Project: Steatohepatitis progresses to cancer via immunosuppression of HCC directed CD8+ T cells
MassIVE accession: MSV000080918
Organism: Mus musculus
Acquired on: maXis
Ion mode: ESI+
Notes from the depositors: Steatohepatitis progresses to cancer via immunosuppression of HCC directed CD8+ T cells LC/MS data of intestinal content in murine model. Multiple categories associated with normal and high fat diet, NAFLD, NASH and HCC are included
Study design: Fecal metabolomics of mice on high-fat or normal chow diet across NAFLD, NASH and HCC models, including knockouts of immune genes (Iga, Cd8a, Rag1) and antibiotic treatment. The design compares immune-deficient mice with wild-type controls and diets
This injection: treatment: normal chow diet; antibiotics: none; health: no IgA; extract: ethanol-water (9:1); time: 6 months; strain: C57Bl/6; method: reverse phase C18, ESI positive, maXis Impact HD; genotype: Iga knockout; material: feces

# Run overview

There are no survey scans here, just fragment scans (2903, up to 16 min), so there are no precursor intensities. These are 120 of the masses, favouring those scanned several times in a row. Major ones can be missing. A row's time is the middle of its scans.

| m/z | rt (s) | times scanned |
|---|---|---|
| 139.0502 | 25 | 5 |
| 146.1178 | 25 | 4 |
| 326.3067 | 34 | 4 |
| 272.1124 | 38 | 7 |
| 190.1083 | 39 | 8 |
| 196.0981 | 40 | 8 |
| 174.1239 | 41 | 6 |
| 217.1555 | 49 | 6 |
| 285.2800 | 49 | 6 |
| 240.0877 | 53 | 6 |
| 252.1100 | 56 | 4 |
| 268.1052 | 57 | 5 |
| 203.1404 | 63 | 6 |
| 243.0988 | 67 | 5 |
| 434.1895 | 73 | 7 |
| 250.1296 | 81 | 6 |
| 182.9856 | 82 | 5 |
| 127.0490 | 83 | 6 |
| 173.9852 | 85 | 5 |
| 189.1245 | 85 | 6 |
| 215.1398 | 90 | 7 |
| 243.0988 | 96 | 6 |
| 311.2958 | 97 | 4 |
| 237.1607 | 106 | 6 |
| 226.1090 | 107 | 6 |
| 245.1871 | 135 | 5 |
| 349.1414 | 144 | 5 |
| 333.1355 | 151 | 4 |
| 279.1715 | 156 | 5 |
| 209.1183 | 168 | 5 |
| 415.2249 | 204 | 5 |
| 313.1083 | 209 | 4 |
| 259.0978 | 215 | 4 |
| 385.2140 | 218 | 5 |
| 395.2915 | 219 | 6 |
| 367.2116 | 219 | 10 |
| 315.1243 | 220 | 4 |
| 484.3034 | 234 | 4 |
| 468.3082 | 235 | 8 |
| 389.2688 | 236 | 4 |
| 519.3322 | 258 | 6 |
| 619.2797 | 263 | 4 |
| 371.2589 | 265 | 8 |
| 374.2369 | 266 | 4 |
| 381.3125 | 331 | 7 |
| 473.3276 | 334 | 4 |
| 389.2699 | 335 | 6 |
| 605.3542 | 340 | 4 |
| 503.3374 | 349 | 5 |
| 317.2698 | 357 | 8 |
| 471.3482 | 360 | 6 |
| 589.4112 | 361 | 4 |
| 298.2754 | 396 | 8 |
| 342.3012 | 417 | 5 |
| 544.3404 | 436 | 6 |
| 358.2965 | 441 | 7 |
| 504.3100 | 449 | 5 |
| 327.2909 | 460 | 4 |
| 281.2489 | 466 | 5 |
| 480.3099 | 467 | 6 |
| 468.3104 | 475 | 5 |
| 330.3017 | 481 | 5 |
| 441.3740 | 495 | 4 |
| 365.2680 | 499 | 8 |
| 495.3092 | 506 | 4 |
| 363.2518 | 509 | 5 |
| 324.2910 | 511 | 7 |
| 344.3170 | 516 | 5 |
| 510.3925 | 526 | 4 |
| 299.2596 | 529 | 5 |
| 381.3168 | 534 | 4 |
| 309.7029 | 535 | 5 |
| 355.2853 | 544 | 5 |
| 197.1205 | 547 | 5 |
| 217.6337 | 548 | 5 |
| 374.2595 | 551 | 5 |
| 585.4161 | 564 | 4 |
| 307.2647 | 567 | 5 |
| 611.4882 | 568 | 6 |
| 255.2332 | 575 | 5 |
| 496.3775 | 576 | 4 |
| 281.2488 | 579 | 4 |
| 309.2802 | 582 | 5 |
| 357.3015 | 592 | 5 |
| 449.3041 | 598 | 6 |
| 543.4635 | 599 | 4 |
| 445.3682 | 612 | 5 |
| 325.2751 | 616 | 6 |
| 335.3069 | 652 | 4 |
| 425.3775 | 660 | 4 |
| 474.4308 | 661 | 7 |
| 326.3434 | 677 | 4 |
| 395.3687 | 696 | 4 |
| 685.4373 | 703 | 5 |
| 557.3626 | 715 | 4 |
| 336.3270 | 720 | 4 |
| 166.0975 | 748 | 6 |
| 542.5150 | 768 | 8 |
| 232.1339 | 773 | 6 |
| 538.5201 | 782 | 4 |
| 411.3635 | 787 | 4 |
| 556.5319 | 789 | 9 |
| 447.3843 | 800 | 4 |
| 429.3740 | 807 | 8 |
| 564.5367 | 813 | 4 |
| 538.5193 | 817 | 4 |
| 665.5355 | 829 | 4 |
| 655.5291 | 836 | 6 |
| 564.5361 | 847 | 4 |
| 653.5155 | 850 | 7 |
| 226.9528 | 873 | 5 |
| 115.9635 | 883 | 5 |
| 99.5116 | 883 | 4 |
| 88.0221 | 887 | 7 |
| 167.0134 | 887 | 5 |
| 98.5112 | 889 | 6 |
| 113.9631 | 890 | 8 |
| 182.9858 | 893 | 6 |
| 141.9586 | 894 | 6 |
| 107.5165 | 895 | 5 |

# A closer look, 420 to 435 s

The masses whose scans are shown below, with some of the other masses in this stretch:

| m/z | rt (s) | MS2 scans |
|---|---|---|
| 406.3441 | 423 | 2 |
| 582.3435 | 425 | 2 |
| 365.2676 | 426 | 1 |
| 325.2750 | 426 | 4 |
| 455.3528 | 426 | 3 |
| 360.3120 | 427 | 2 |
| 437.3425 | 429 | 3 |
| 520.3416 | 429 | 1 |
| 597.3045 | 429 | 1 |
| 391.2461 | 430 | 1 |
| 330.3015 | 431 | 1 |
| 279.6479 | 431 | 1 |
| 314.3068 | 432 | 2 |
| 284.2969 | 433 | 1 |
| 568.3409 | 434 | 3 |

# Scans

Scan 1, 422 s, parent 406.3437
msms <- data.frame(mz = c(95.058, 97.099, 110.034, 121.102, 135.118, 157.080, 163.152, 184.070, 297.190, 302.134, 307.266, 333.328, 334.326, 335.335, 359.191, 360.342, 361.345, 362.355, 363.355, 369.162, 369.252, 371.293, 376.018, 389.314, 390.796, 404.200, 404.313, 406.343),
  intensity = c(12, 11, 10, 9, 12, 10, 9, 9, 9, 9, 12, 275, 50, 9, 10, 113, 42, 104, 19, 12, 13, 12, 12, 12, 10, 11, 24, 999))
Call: The ion is C24H44N3O2+. A better scan would help confirm this.

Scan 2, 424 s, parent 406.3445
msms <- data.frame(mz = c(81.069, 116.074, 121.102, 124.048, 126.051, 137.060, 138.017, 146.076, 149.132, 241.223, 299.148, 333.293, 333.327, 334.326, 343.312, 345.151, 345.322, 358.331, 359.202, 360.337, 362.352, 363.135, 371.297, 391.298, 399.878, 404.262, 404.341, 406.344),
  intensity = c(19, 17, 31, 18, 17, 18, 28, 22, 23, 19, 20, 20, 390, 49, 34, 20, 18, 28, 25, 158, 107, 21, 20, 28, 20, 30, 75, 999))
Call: Tentative composition C24H44N3O2+.
Fragment ions:
  m/z 81.069 C6H9+
  m/z 137.060 C8H9O2+
  m/z 149.132 C11H17+
  m/z 333.327 C22H41N2+ (loss of C2H3NO2)
  m/z 360.337 C23H42N3+ (loss of CH2O2)
  m/z 362.352 C23H44N3+ (loss of CO2)
  m/z 406.344 C24H44N3O2+ precursor

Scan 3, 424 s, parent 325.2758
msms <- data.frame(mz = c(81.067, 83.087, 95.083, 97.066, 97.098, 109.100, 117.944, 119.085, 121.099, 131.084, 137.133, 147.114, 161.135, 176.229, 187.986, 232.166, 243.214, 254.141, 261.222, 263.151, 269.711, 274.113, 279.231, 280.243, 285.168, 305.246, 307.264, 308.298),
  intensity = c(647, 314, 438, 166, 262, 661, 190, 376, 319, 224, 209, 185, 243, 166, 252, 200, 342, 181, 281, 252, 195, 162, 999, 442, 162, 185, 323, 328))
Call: Tentative composition C20H37O3+. Much of the strong signal is not assigned to this ion.

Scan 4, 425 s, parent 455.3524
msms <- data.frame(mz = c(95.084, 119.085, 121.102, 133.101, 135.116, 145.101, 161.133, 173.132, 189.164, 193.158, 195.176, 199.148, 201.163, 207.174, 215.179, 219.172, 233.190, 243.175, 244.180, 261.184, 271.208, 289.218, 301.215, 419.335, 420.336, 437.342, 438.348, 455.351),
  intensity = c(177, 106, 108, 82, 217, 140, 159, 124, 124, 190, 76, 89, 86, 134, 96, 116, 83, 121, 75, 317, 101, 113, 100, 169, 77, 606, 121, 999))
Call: C30H47O3+; most likely C30H46O3 as [M+H]+. No structure assigned. Class: Prenol lipids.
Fragment ions:
  m/z 119.085 C9H11+
  m/z 121.102 C9H13+
  m/z 133.101 C10H13+
  m/z 135.116 C10H15+
  m/z 145.101 C11H13+
  m/z 161.133 C12H17+
  m/z 173.132 C13H17+
  m/z 189.164 C14H21+
  m/z 193.158 C13H21O+
  m/z 199.148 C15H19+
  m/z 201.163 C15H21+
  m/z 207.174 C14H23O+
  m/z 215.179 C16H23+
  m/z 233.190 C16H25O+
  m/z 261.184 C17H25O2+
  m/z 301.215 C20H29O2+
  m/z 437.342 C30H45O2+ (loss of H2O)
  m/z 455.351 C30H47O3+ precursor

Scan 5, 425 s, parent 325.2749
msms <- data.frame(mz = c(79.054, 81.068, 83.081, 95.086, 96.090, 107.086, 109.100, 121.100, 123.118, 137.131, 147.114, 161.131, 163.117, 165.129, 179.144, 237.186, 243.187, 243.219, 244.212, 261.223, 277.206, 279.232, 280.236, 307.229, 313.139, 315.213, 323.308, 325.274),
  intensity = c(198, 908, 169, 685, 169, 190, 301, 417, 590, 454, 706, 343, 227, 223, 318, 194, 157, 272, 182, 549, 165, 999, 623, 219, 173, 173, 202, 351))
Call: The ion is C20H37O3+. Much of the strong signal is not assigned to this ion.

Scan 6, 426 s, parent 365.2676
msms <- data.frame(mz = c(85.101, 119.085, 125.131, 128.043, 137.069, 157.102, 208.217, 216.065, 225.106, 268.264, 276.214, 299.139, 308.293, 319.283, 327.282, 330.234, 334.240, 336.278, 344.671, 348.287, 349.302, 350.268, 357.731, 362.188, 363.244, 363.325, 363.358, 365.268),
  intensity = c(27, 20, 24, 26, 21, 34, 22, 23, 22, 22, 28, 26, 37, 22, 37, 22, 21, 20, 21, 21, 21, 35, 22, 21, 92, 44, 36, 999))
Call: Tentative composition C20H38NaO4+. Another ion of the same compound would help confirm this.

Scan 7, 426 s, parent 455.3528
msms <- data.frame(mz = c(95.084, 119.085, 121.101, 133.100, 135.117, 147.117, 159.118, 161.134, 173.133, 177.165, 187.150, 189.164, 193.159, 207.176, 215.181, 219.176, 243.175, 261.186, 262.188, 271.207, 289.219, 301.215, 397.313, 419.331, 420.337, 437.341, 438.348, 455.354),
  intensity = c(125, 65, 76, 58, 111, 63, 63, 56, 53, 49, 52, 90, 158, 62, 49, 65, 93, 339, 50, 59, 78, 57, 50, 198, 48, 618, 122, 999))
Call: C30H47O3+; most likely C30H46O3 as [M+H]+. No structure assigned. Class: Prenol lipids.
Fragment ions:
  m/z 95.084 C7H11+
  m/z 119.085 C9H11+
  m/z 121.101 C9H13+
  m/z 133.100 C10H13+
  m/z 135.117 C10H15+
  m/z 147.117 C11H15+
  m/z 173.133 C13H17+
  m/z 189.164 C14H21+
  m/z 193.159 C13H21O+
  m/z 243.175 C17H23O+
  m/z 301.215 C20H29O2+
  m/z 419.331 C30H43O+ (loss of 2 H2O)
  m/z 437.341 C30H45O2+ (loss of H2O)
  m/z 438.348 C30H46O2+•
  m/z 455.354 C30H47O3+ precursor

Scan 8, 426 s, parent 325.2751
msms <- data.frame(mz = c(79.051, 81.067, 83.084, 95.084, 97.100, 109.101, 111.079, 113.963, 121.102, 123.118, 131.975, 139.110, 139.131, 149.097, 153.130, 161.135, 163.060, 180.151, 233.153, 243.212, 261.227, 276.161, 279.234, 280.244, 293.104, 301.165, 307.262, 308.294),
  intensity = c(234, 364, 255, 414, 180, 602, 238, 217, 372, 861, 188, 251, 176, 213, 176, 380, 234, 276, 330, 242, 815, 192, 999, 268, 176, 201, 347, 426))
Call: The ion is C20H37O3+. Much of the strong signal is not assigned to this ion.

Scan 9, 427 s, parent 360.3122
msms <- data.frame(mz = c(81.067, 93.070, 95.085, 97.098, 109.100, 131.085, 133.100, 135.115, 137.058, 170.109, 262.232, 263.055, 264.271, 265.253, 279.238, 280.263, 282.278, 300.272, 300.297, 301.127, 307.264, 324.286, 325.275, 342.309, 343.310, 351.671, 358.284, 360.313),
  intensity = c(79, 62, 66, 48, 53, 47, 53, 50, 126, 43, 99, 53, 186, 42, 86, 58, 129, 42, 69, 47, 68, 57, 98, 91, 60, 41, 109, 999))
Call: Small ions: 133.100 C10H13+, 131.085 C10H11+, 95.085 C7H11+, 93.070 C7H9+.

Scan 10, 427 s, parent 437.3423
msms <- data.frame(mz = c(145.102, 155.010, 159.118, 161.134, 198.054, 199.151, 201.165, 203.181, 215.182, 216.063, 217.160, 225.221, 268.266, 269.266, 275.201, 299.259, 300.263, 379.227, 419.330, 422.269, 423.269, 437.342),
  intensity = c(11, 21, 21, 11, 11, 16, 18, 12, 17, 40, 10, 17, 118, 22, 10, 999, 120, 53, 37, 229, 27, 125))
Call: Tentative composition C30H45O2+. Another ion of the same compound would help confirm this. Much of the strong signal is not assigned to this ion.

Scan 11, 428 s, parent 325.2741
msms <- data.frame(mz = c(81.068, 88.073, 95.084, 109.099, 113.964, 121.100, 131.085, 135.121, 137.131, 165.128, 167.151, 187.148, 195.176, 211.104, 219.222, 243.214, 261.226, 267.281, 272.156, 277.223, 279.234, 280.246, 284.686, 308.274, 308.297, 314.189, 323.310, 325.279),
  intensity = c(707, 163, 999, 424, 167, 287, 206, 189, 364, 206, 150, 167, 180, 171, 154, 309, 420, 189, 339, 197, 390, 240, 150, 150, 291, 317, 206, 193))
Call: Tentative composition C20H37O3+. Much of the strong signal is not assigned to this ion.

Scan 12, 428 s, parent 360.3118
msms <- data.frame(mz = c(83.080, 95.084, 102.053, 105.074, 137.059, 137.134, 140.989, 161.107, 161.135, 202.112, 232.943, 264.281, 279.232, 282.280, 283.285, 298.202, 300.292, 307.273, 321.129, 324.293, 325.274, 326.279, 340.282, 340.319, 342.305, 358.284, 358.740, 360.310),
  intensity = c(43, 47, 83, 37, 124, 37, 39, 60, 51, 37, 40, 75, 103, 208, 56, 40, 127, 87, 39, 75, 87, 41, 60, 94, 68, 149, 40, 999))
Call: Tentative composition C20H42NO4+.

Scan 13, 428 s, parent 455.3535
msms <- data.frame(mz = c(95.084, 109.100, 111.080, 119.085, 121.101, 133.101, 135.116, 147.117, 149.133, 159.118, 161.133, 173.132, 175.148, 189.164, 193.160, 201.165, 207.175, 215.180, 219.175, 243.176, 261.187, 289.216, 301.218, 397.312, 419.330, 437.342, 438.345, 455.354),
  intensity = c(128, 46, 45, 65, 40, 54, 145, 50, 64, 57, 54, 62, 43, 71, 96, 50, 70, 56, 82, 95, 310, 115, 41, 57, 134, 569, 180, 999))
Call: C30H47O3+; most likely C30H46O3 as [M+H]+. No structure assigned. Class: Prenol lipids.
Fragment ions:
  m/z 109.100 C8H13+
  m/z 111.080 C7H11O+
  m/z 119.085 C9H11+
  m/z 121.101 C9H13+
  m/z 133.101 C10H13+
  m/z 135.116 C10H15+
  m/z 147.117 C11H15+
  m/z 149.133 C11H17+
  m/z 161.133 C12H17+
  m/z 173.132 C13H17+
  m/z 175.148 C13H19+
  m/z 189.164 C14H21+
  m/z 207.175 C14H23O+
  m/z 215.180 C16H23+
  m/z 219.175 C15H23O+
  m/z 289.216 C19H29O2+
  m/z 419.330 C30H43O+ (loss of 2 H2O)
  m/z 437.342 C30H45O2+ (loss of H2O)
  m/z 455.354 C30H47O3+ precursor

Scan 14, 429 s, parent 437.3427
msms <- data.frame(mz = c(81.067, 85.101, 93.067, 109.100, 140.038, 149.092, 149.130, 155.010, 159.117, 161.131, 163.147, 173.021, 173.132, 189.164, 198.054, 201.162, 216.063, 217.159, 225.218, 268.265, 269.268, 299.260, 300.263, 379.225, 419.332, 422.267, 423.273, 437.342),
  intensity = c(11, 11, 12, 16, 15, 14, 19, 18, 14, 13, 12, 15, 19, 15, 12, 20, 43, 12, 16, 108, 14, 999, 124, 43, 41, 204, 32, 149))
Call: Tentative composition C30H45O2+. Another ion of the same compound would help confirm this. Much of the strong signal is not assigned to this ion.

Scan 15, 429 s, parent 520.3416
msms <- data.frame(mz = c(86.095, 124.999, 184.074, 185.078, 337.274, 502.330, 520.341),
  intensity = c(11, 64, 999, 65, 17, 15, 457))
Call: Likely the lipid LPC 18:2 (C26H50NO7P, [M+H]+).
Fragment ions:
  m/z 124.999 C2H6O4P+
  m/z 184.074 C5H15NO4P+
  m/z 520.341 C26H51NO7P+ precursor

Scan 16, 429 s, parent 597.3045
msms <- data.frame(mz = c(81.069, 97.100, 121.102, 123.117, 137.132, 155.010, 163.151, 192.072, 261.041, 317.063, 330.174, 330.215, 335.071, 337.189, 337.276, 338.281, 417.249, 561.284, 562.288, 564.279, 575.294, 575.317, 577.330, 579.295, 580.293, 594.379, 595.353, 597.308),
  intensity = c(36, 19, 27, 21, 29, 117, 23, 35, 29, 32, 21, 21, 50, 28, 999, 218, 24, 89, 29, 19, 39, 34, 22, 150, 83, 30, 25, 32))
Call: Tentative composition C27H50O12P+. A better scan would help confirm this.

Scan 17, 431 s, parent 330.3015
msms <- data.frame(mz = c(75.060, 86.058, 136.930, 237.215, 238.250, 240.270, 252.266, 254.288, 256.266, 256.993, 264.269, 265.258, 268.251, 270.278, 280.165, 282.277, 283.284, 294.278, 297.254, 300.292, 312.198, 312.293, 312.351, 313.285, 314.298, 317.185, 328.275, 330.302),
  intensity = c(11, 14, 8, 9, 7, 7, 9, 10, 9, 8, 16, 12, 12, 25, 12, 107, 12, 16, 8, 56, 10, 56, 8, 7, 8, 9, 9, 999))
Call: The ion is C19H40NO3+.

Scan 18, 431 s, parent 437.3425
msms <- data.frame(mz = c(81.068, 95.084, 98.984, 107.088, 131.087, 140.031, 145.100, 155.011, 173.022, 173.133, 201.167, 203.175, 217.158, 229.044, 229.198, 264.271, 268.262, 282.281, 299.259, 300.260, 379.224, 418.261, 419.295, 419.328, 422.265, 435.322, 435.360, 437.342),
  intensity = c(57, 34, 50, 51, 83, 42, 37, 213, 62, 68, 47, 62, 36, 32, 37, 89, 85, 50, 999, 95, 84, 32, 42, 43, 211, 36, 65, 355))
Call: Tentative composition C30H45O2+. A better scan would help confirm this. Much of the strong signal is not assigned to this ion.

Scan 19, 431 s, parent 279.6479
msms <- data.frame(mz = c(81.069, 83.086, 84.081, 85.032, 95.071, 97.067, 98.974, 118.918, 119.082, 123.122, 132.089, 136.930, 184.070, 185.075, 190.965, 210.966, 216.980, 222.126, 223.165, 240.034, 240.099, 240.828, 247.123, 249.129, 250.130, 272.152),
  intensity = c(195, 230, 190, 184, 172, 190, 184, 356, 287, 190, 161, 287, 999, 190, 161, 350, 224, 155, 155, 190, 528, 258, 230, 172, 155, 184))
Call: Not annotated.

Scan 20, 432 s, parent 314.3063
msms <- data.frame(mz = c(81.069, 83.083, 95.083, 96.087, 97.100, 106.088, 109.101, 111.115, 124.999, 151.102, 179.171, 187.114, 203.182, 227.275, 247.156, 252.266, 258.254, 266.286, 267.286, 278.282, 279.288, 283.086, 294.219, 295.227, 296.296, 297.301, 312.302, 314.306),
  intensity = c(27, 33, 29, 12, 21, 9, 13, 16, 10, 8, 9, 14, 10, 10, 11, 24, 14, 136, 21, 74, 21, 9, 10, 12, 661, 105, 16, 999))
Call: The ion is C19H40NO2+. A better scan would help confirm this.

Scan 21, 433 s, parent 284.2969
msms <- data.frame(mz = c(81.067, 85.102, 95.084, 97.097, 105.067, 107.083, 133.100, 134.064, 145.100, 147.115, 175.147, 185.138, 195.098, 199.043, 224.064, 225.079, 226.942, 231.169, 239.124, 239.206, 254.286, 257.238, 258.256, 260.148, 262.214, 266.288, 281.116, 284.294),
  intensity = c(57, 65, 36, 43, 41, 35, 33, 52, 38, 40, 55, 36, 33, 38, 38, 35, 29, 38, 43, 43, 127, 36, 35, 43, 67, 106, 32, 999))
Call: Tentative composition C18H38NO+. A better scan would help confirm this.

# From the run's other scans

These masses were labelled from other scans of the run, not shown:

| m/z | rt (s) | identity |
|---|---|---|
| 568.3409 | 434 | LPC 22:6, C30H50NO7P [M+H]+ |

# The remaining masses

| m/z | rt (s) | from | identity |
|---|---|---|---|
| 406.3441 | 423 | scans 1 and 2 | probably C24H44N3O2+ |
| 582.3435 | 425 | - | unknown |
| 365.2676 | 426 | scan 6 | tentatively C20H38NaO4+ |
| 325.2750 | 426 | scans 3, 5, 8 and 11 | tentatively C20H37O3+ (the spectrum may be mixed) |
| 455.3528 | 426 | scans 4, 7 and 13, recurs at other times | probably C30H46O3 [M+H]+ (perhaps background, or a peak's tail) |
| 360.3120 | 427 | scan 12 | tentatively C20H42NO4+ |
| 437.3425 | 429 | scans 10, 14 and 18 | tentatively C30H45O2+ (the spectrum may be mixed) |
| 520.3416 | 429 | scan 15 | likely LPC 18:2, C26H50NO7P [M+H]+ |
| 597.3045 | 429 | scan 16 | tentatively C27H50O12P+ |
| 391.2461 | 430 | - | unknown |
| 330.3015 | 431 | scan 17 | probably C19H40NO3+ |
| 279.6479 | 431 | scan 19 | unknown |
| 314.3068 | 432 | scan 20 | probably C19H40NO2+ |
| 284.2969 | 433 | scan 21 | tentatively C18H38NO+ |